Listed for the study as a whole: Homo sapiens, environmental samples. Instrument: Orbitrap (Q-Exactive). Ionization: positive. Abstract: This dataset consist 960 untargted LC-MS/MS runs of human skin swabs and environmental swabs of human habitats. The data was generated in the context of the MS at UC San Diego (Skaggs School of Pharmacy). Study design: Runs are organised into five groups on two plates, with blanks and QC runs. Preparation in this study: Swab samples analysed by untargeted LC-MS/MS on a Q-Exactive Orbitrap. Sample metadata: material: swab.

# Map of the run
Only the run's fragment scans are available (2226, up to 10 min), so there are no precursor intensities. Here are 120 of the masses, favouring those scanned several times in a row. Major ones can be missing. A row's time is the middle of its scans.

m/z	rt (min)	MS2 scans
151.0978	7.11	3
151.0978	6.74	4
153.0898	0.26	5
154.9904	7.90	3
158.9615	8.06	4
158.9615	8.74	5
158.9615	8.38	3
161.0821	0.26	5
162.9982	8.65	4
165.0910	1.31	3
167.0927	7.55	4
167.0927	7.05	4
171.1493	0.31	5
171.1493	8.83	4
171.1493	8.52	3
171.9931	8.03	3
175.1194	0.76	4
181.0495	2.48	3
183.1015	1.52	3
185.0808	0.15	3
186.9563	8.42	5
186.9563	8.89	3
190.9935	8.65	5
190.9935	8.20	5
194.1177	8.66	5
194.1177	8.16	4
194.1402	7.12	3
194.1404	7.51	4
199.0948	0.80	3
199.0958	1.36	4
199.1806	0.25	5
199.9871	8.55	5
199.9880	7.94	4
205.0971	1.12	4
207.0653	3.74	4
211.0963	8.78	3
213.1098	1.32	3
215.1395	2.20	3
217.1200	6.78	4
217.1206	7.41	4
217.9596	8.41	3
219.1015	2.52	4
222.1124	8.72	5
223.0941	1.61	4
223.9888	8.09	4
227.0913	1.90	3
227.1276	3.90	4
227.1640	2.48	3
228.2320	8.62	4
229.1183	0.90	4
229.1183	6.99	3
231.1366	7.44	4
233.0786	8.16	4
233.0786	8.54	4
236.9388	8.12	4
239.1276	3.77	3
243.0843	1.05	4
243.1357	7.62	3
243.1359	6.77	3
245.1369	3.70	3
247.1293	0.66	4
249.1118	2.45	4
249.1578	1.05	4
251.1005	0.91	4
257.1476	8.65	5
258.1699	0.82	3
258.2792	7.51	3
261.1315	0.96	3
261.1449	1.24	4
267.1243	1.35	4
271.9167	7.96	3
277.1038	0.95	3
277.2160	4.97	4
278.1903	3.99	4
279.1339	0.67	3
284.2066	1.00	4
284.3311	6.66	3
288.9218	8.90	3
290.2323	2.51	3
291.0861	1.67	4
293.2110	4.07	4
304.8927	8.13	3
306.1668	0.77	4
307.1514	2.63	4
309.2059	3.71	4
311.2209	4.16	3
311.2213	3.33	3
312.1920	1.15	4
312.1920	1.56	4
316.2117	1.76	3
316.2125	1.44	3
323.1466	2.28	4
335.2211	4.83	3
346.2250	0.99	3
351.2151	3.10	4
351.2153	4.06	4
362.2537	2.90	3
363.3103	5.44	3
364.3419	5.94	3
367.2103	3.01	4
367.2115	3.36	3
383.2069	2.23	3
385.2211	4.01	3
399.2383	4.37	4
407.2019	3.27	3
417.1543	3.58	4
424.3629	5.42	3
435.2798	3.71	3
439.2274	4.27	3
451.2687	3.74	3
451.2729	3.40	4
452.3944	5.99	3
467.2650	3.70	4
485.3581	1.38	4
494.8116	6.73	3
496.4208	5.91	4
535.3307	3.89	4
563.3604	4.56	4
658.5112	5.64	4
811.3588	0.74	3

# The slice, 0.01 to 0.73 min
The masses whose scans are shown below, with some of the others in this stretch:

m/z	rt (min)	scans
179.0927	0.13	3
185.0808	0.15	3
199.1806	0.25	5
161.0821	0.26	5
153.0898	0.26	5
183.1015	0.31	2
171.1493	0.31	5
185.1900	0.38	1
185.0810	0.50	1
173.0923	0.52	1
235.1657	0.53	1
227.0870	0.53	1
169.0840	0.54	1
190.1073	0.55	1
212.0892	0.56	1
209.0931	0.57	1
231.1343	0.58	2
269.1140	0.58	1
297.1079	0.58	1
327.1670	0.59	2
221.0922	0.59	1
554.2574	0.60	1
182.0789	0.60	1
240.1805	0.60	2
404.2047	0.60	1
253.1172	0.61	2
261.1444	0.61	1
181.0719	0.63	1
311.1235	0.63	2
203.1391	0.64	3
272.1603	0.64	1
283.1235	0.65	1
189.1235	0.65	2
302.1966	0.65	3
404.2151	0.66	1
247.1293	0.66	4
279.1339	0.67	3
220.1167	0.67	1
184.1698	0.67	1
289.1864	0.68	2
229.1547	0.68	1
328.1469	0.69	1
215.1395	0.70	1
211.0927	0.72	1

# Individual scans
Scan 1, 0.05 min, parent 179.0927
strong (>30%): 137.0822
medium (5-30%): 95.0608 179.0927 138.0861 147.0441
Ion formula C8H11N4O+; adduct and structure open. (p = 1.00).
Peak formulas, by exact mass: 179.0927 = C8H11N4O+ (precursor) | 137.0822 = C6H9N4+ loss of C2H2O | 95.0608 = C5H7N2+ loss of C3H4N2O

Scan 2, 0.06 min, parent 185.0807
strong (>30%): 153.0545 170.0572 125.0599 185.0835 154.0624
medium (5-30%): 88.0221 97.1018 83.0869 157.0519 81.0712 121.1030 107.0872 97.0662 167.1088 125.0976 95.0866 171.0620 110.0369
Ion C9H13O4+, likely [M+H]+ of C9H12O4; structure open. (p = 0.99). Likely class: Phenols.
Peak formulas, by exact mass: 170.0572 = C8H10O4+• | 154.0624 = C8H10O3+• | 153.0545 = C8H9O3+ loss of CH4O | 125.0599 = C7H9O2+ loss of C2H4O2 | 97.1018 = C7H13+ loss of C2O4 | 95.0866 = C7H11+ loss of C2H2O4

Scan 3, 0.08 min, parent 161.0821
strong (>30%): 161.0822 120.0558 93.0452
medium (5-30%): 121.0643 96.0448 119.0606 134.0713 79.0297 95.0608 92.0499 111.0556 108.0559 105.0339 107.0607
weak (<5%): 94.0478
Ion formula C8H9N4+; adduct and structure open. (p = 0.97).
Peak formulas, by exact mass: 161.0822 = C8H9N4+ (precursor) | 134.0713 = C7H8N3+ loss of HCN | 121.0643 = C6H7N3+• | 120.0558 = C6H6N3+ loss of C2H3N | 119.0606 = C7H7N2+ loss of CH2N2 | 108.0559 = C5H6N3+ loss of C3H3N | 107.0607 = C6H7N2+ loss of C2H2N2 | 95.0608 = C5H7N2+ loss of C3H2N2 | 93.0452 = C5H5N2+ loss of C3H4N2 | 92.0499 = C6H6N+ loss of C2H3N3 | 79.0297 = C4H3N2+ loss of C4H6N2

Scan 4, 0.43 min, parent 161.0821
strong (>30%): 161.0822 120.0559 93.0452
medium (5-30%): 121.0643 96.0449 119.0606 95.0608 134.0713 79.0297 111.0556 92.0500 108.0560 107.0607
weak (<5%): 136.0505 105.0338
Ion formula C8H9N4+; adduct and structure open. (p = 0.97).
Peak formulas, by exact mass: 161.0822 = C8H9N4+ (precursor) | 134.0713 = C7H8N3+ loss of HCN | 121.0643 = C6H7N3+• | 120.0559 = C6H6N3+ loss of C2H3N | 119.0606 = C7H7N2+ loss of CH2N2 | 108.0560 = C5H6N3+ loss of C3H3N | 107.0607 = C6H7N2+ loss of C2H2N2 | 95.0608 = C5H7N2+ loss of C3H2N2 | 93.0452 = C5H5N2+ loss of C3H4N2 | 92.0500 = C6H6N+ loss of C2H3N3 | 79.0297 = C4H3N2+ loss of C4H6N2

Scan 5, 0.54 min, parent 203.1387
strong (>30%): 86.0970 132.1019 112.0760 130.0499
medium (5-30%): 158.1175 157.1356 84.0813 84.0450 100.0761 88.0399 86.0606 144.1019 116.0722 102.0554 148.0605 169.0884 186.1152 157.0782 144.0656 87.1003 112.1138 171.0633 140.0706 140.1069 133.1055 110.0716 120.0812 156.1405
Ion C9H19N2O3+, likely [M+H]+ of C9H18N2O3; structure open. (p = 1.00).
Peak formulas, by exact mass: 158.1175 = C8H16NO2+ loss of CH3NO | 144.1019 = C7H14NO2+ loss of C2H5NO | 144.0656 = C6H10NO3+ loss of C3H9N | 140.1069 = C8H14NO+ loss of CH5NO2 | 140.0706 = C7H10NO2+ | 132.1019 = C6H14NO2+ loss of C3H5NO | 130.0499 = C5H8NO3+ loss of C4H11N | 120.0812 = C8H10N+ | 112.0760 = C6H10NO+ loss of C3H9NO2 | 102.0554 = C4H8NO2+ | 100.0761 = C5H10NO+ | 88.0399 = C3H6NO2+ | 86.0970 = C5H12N+ | 86.0606 = C4H8NO+ | 84.0813 = C5H10N+ | 84.0450 = C4H6NO+
Candidates for C9H18N2O3 [M+H]+, with the chance of each: Ala-Leu, CC(C)CC(NC(=O)C(C)N)C(=O)O, p=0.17 | Ala-Ile, CCC(C)C(NC(=O)C(C)N)C(=O)O, p=0.09 | 2-(3-aminopropanoylamino)-3-methylpentanoic acid, CCC(C)C(NC(=O)CCN)C(=O)O, p=0.05 | H-Beta-Ala-Leu-OH, CC(C)CC(NC(=O)CCN)C(=O)O, p=0.05 | other, p=0.64

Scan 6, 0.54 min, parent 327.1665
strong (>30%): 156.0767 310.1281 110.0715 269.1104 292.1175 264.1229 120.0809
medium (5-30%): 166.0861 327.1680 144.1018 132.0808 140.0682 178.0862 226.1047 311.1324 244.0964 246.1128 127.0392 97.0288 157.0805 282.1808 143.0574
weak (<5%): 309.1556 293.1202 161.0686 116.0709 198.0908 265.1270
Candidate ion formulas, none certain: C14H23N4O5+ 0.68. The first would be C14H22N4O5 as [M+H]+. Under C14H23N4O5+: assigned product ions: 309.1556 C14H21N4O4+, 198.0908 C13H12NO+, 178.0862 C10H12NO2+, 166.0861 C9H12NO2+, 156.0767 C6H10N3O2+, 144.1018 C7H14NO2+, 143.0574 C4H7N4O2+, 132.0808 C9H10N+, 127.0392 C6H7O3+, 120.0809 C8H10N+, 116.0709 C5H10NO2+, 110.0715 C5H8N3+, 97.0288 C5H5O2+. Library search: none.

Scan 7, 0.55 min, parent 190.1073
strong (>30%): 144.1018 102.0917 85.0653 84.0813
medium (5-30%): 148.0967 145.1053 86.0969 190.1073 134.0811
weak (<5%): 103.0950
Ion formula C8H16NO4+; adduct and structure open. (p = 1.00).
Peak formulas, by exact mass: 190.1073 = C8H16NO4+ (precursor) | 148.0967 = C6H14NO3+ loss of C2H2O | 144.1018 = C7H14NO2+ loss of CH2O2 | 134.0811 = C5H12NO3+ loss of C3H4O | 102.0917 = C5H12NO+ loss of C3H4O3 | 86.0969 = C5H12N+ | 85.0653 = C5H9O+ | 84.0813 = C5H10N+

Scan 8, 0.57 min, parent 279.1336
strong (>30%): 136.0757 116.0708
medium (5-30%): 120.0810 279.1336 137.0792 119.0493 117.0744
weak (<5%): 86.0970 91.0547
[M+H]+, C14H18N2O4, NC(Cc1ccc(O)cc1)C(=O)N1CCCC1C(=O)O, tyrosyl-proline [level 2]. Belongs to Carboxylic acids and derivatives.
Peak formulas, by exact mass: 279.1336 = C14H19N2O4+ (precursor) | 136.0757 = C8H10NO+ tyrosine immonium | 120.0810 = C8H10N+ phenylalanine immonium | 119.0493 = C8H7O+ | 116.0708 = C5H10NO2+ from *N1CCCC1C(=O)O | 91.0547 = C7H7+ benzyl/tropylium | 86.0970 = C5H12N+

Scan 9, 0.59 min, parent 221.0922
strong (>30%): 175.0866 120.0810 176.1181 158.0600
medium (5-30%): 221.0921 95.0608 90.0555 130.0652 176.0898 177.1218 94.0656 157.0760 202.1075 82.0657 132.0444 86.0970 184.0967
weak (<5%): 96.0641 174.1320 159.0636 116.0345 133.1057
Ion C11H13N2O3+, likely [M+H]+ of C11H12N2O3; structure open. (p = 0.96).
Peak formulas, by exact mass: 221.0921 = C11H13N2O3+ (precursor) | 175.0866 = C10H11N2O+ loss of CH2O2 | 158.0600 = C10H8NO+ loss of CH5NO2 | 157.0760 = C10H9N2+ loss of CH2O2 + H2O | 132.0444 = C8H6NO+ loss of C3H7NO2 | 130.0652 = C9H8N+ loss of C2H5NO3 | 120.0810 = C8H10N+ | 116.0345 = C4H6NO3+ | 95.0608 = C5H7N2+ | 94.0656 = C6H8N+ | 90.0555 = C3H8NO2+ | 82.0657 = C5H8N+
Candidates for C11H12N2O3 [M+H]+, with the chance of each: Oxindolylalanine, NC(CC1C(=O)Nc2ccccc21)C(=O)O, p=0.33 | O=C(O)C1CC2c3ccccc3NOC2N1, p=0.03 | other, p=0.64

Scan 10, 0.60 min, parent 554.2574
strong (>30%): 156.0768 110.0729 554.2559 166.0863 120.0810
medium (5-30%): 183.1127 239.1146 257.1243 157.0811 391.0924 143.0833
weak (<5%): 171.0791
Low-mass fragments fit 156.0768 C6H10N3O2+, 120.0810 C8H10N+. Possible markers: 120.0810 (phenylalanine immonium). Formula: undetermined. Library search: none.

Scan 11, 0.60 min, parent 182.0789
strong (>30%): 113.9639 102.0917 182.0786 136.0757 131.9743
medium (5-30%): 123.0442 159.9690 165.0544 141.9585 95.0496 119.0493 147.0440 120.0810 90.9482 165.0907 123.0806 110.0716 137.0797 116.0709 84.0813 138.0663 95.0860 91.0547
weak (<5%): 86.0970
Low-mass fragments fit 138.0663 C6H8N3O+, 116.0709 C5H10NO2+, 110.0716 C5H8N3+, 102.0917 C5H12NO+, 84.0813 C5H10N+. Formula: undetermined. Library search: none.

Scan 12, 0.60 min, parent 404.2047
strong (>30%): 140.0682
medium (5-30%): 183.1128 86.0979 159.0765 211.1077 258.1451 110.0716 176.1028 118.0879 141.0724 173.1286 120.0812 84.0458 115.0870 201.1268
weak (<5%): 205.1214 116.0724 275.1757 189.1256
Low-mass fragments fit 173.1286 C8H17N2O2+, 159.0765 C6H11N2O3+, 120.0812 C8H10N+, 115.0870 C5H11N2O+, 110.0716 C5H8N3+. Formula: undetermined. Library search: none.

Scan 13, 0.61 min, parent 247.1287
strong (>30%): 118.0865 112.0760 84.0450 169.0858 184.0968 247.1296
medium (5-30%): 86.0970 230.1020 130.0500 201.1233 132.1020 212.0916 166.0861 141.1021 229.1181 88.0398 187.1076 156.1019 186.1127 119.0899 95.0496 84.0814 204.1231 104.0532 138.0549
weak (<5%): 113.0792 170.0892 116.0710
Ion C10H19N2O5+, likely [M+H]+ of C10H18N2O5; structure open. (p = 0.99). Likely class: Carboxylic acids and derivatives.
Peak formulas, by exact mass: 247.1296 = C10H19N2O5+ (precursor) | 230.1020 = C10H16NO5+ loss of NH3 | 229.1181 = C10H17N2O4+ loss of H2O | 212.0916 = C10H14NO4+ loss of H2O + NH3 | 204.1231 = C9H18NO4+ loss of HNCO | 201.1233 = C9H17N2O3+ loss of CH2O2 | 187.1076 = C8H15N2O3+ loss of C2H4O2 | 186.1127 = C9H16NO3+ loss of CH3NO2 | 184.0968 = C9H14NO3+ loss of CH5NO2 | 169.0858 = C9H13O3+ loss of CH6N2O2 | 166.0861 = C9H12NO2+ | 156.1019 = C8H14NO2+ loss of C2H5NO3 | 141.1021 = C7H13N2O+ | 138.0549 = C7H8NO2+ | 132.1020 = C6H14NO2+ | 130.0500 = C5H8NO3+ | 118.0865 = C5H12NO2+ | 116.0710 = C5H10NO2+ | 112.0760 = C6H10NO+ | 95.0496 = C6H7O+ | 88.0398 = C3H6NO2+ | 86.0970 = C5H12N+ | 84.0814 = C5H10N+ | 84.0450 = C4H6NO+

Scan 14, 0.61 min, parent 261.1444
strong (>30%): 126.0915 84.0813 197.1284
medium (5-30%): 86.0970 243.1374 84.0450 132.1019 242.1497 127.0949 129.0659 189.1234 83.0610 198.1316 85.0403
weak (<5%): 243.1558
Ion C11H21N2O5+, likely [M+H]+ of C11H20N2O5; structure open. (p = 0.97). Likely class: Carboxylic acids and derivatives.
Peak formulas, by exact mass: 197.1284 = C10H17N2O2+ loss of CH2O2 + H2O | 189.1234 = C8H17N2O3+ loss of C3H4O2 | 132.1019 = C6H14NO2+ | 129.0659 = C5H9N2O2+ | 126.0915 = C7H12NO+ | 86.0970 = C5H12N+ | 85.0403 = C3H5N2O+ | 84.0813 = C5H10N+ | 84.0450 = C4H6NO+ | 83.0610 = C4H7N2+

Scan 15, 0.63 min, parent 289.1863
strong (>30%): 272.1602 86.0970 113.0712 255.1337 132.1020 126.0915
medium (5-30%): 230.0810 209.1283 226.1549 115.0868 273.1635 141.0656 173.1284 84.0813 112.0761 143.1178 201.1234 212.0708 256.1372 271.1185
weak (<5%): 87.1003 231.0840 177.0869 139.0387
Best ion formula, uncertain: C12H25N4O4+. (p = 0.51).
Peak formulas, by exact mass: 272.1602 = C12H22N3O4+ loss of NH3 | 226.1549 = C11H20N3O2+ loss of CH5NO2 | 209.1283 = C11H17N2O2+ | 201.1234 = C9H17N2O3+ loss of C3H8N2O | 177.0869 = C6H13N2O4+ | 173.1284 = C8H17N2O2+ | 143.1178 = C7H15N2O+ | 141.0656 = C6H9N2O2+ | 139.0387 = C7H7O3+ | 132.1020 = C6H14NO2+ | 126.0915 = C7H12NO+ | 115.0868 = C5H11N2O+ | 113.0712 = C5H9N2O+ | 112.0761 = C6H10NO+ | 86.0970 = C5H12N+ | 84.0813 = C5H10N+

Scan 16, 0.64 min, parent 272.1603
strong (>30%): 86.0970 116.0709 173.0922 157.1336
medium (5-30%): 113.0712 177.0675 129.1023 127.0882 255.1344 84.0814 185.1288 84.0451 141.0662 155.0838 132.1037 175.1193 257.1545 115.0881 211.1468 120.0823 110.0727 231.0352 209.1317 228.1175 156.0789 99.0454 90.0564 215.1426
Ion formula C12H22N3O4+; adduct and structure open. (p = 0.99).
Peak formulas, by exact mass: 255.1344 = C12H19N2O4+ loss of NH3 | 185.1288 = C9H17N2O2+ loss of C3H5NO2 | 173.0922 = C7H13N2O3+ loss of C5H9NO | 157.1336 = C8H17N2O+ | 141.0662 = C6H9N2O2+ | 129.1023 = C6H13N2O+ | 116.0709 = C5H10NO2+ | 113.0712 = C5H9N2O+ | 86.0970 = C5H12N+ | 84.0814 = C5H10N+ | 84.0451 = C4H6NO+

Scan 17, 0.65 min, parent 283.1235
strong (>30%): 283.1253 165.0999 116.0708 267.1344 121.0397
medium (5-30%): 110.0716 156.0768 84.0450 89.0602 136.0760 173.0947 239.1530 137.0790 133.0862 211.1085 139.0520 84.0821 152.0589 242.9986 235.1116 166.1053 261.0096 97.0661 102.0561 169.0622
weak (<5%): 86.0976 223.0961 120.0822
Low-mass fragments fit 156.0768 C6H10N3O2+, 136.0760 C8H10NO+, 116.0708 C5H10NO2+, 110.0716 C5H8N3+, 84.0450 C4H6NO+. Possible markers: 136.0760 (tyrosine immonium), 110.0716 (histidine immonium), 84.0450 (glutamate or glutamine fragment). Formula: undetermined. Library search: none.

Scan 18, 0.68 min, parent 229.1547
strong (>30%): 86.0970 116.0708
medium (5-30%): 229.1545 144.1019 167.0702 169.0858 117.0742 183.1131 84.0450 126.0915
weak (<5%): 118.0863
Ion C11H21N2O3+, likely [M+H]+ of C11H20N2O3; structure open. (p = 0.95). Likely class: Carboxylic acids and derivatives.
Peak formulas, by exact mass: 229.1545 = C11H21N2O3+ (precursor) | 183.1131 = C9H15N2O2+ loss of C2H6O | 169.0858 = C9H13O3+ loss of C2H8N2 | 144.1019 = C7H14NO2+ loss of C4H7NO | 126.0915 = C7H12NO+ | 118.0863 = C5H12NO2+ | 116.0708 = C5H10NO2+ | 86.0970 = C5H12N+ | 84.0450 = C4H6NO+
Candidates for C11H20N2O3 [M+H]+, with the chance of each: Leucylproline, CC(C)CC(N)C(=O)N1CCCC1C(=O)O, p=0.09 | H-Ile-Pro-OH, CCC(C)C(N)C(=O)N1CCCC1C(=O)O, p=0.03 | other, p=0.88

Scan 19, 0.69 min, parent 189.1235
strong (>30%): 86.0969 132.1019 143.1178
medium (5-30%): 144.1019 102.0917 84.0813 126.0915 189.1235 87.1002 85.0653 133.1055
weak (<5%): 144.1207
Ion C8H17N2O3+, likely [M+H]+ of C8H16N2O3; structure open. (p = 0.94). Likely class: Carboxylic acids and derivatives.
Peak formulas, by exact mass: 189.1235 = C8H17N2O3+ (precursor) | 144.1019 = C7H14NO2+ loss of CH3NO | 143.1178 = C7H15N2O+ loss of CH2O2 | 132.1019 = C6H14NO2+ loss of C2H3NO | 126.0915 = C7H12NO+ loss of CH5NO2 | 102.0917 = C5H12NO+ loss of C3H5NO2 | 86.0969 = C5H12N+ | 85.0653 = C5H9O+ | 84.0813 = C5H10N+
Candidates for C8H16N2O3 [M+H]+, with the chance of each: Gly-Ile, CCC(C)C(NC(=O)CN)C(=O)O, p=0.15 | Gly-Leu, CC(C)CC(NC(=O)CN)C(=O)O, p=0.12 | other, p=0.73

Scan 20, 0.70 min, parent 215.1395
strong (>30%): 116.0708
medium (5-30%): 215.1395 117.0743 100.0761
Best ion formula, uncertain: C10H19N2O3+. (p = 0.65).
Peak formulas, by exact mass: 215.1395 = C10H19N2O3+ (precursor) | 116.0708 = C5H10NO2+ loss of C5H9NO | 100.0761 = C5H10NO+

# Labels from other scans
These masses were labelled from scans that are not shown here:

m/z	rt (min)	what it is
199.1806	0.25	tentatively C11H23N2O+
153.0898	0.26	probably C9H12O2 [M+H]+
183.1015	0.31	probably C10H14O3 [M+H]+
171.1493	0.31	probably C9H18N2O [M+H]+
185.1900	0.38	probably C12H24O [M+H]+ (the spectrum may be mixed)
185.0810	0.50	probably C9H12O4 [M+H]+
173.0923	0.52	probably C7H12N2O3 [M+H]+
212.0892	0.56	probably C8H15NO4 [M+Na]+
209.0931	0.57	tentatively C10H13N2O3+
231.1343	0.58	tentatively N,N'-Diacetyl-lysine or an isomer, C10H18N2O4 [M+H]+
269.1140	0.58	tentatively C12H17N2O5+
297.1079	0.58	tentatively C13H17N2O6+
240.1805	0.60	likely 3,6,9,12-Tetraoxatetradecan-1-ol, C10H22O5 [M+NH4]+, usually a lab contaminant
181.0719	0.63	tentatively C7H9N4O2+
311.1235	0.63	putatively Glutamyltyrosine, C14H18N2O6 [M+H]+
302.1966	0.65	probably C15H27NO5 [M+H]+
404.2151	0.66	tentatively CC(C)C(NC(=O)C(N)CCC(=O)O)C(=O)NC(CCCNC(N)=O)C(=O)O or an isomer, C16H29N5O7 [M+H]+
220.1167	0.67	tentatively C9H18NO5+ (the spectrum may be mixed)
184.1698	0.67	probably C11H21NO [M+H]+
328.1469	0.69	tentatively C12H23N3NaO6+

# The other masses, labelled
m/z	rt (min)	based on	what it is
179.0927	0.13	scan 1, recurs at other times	C8H11N4O+ (perhaps background, or a peak's tail)
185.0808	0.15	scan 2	probably C9H12O4 [M+H]+
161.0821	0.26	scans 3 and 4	C8H9N4+
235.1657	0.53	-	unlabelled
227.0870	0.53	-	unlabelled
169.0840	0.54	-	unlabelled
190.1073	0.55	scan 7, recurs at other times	C8H16NO4+ (perhaps background, or a peak's tail)
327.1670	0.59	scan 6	unlabelled
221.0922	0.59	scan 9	probably C11H12N2O3 [M+H]+
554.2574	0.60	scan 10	unlabelled
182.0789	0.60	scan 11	unlabelled
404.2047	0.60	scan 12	unlabelled
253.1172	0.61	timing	probably [M+Na]+ of the molecule that gives 231.1343 (tentatively N,N'-Diacetyl-lysine or an isomer)
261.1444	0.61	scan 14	probably C11H20N2O5 [M+H]+
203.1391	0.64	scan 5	probably C9H18N2O3 [M+H]+
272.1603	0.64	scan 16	C12H22N3O4+
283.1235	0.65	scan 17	unlabelled
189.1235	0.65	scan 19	probably C8H16N2O3 [M+H]+
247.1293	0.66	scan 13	probably C10H18N2O5 [M+H]+
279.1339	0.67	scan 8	putatively tyrosyl-proline, C14H18N2O4 [M+H]+
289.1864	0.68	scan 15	tentatively C12H25N4O4+
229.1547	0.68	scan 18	probably C11H20N2O3 [M+H]+
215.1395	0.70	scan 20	tentatively C10H19N2O3+
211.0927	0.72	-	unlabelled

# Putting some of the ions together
- At 0.58 min, 2 masses probably come from one molecule, tentatively N,N'-Diacetyl-lysine or an isomer (C10H18N2O4): 231.1343 [M+H]+ and 253.1172 [M+Na]+.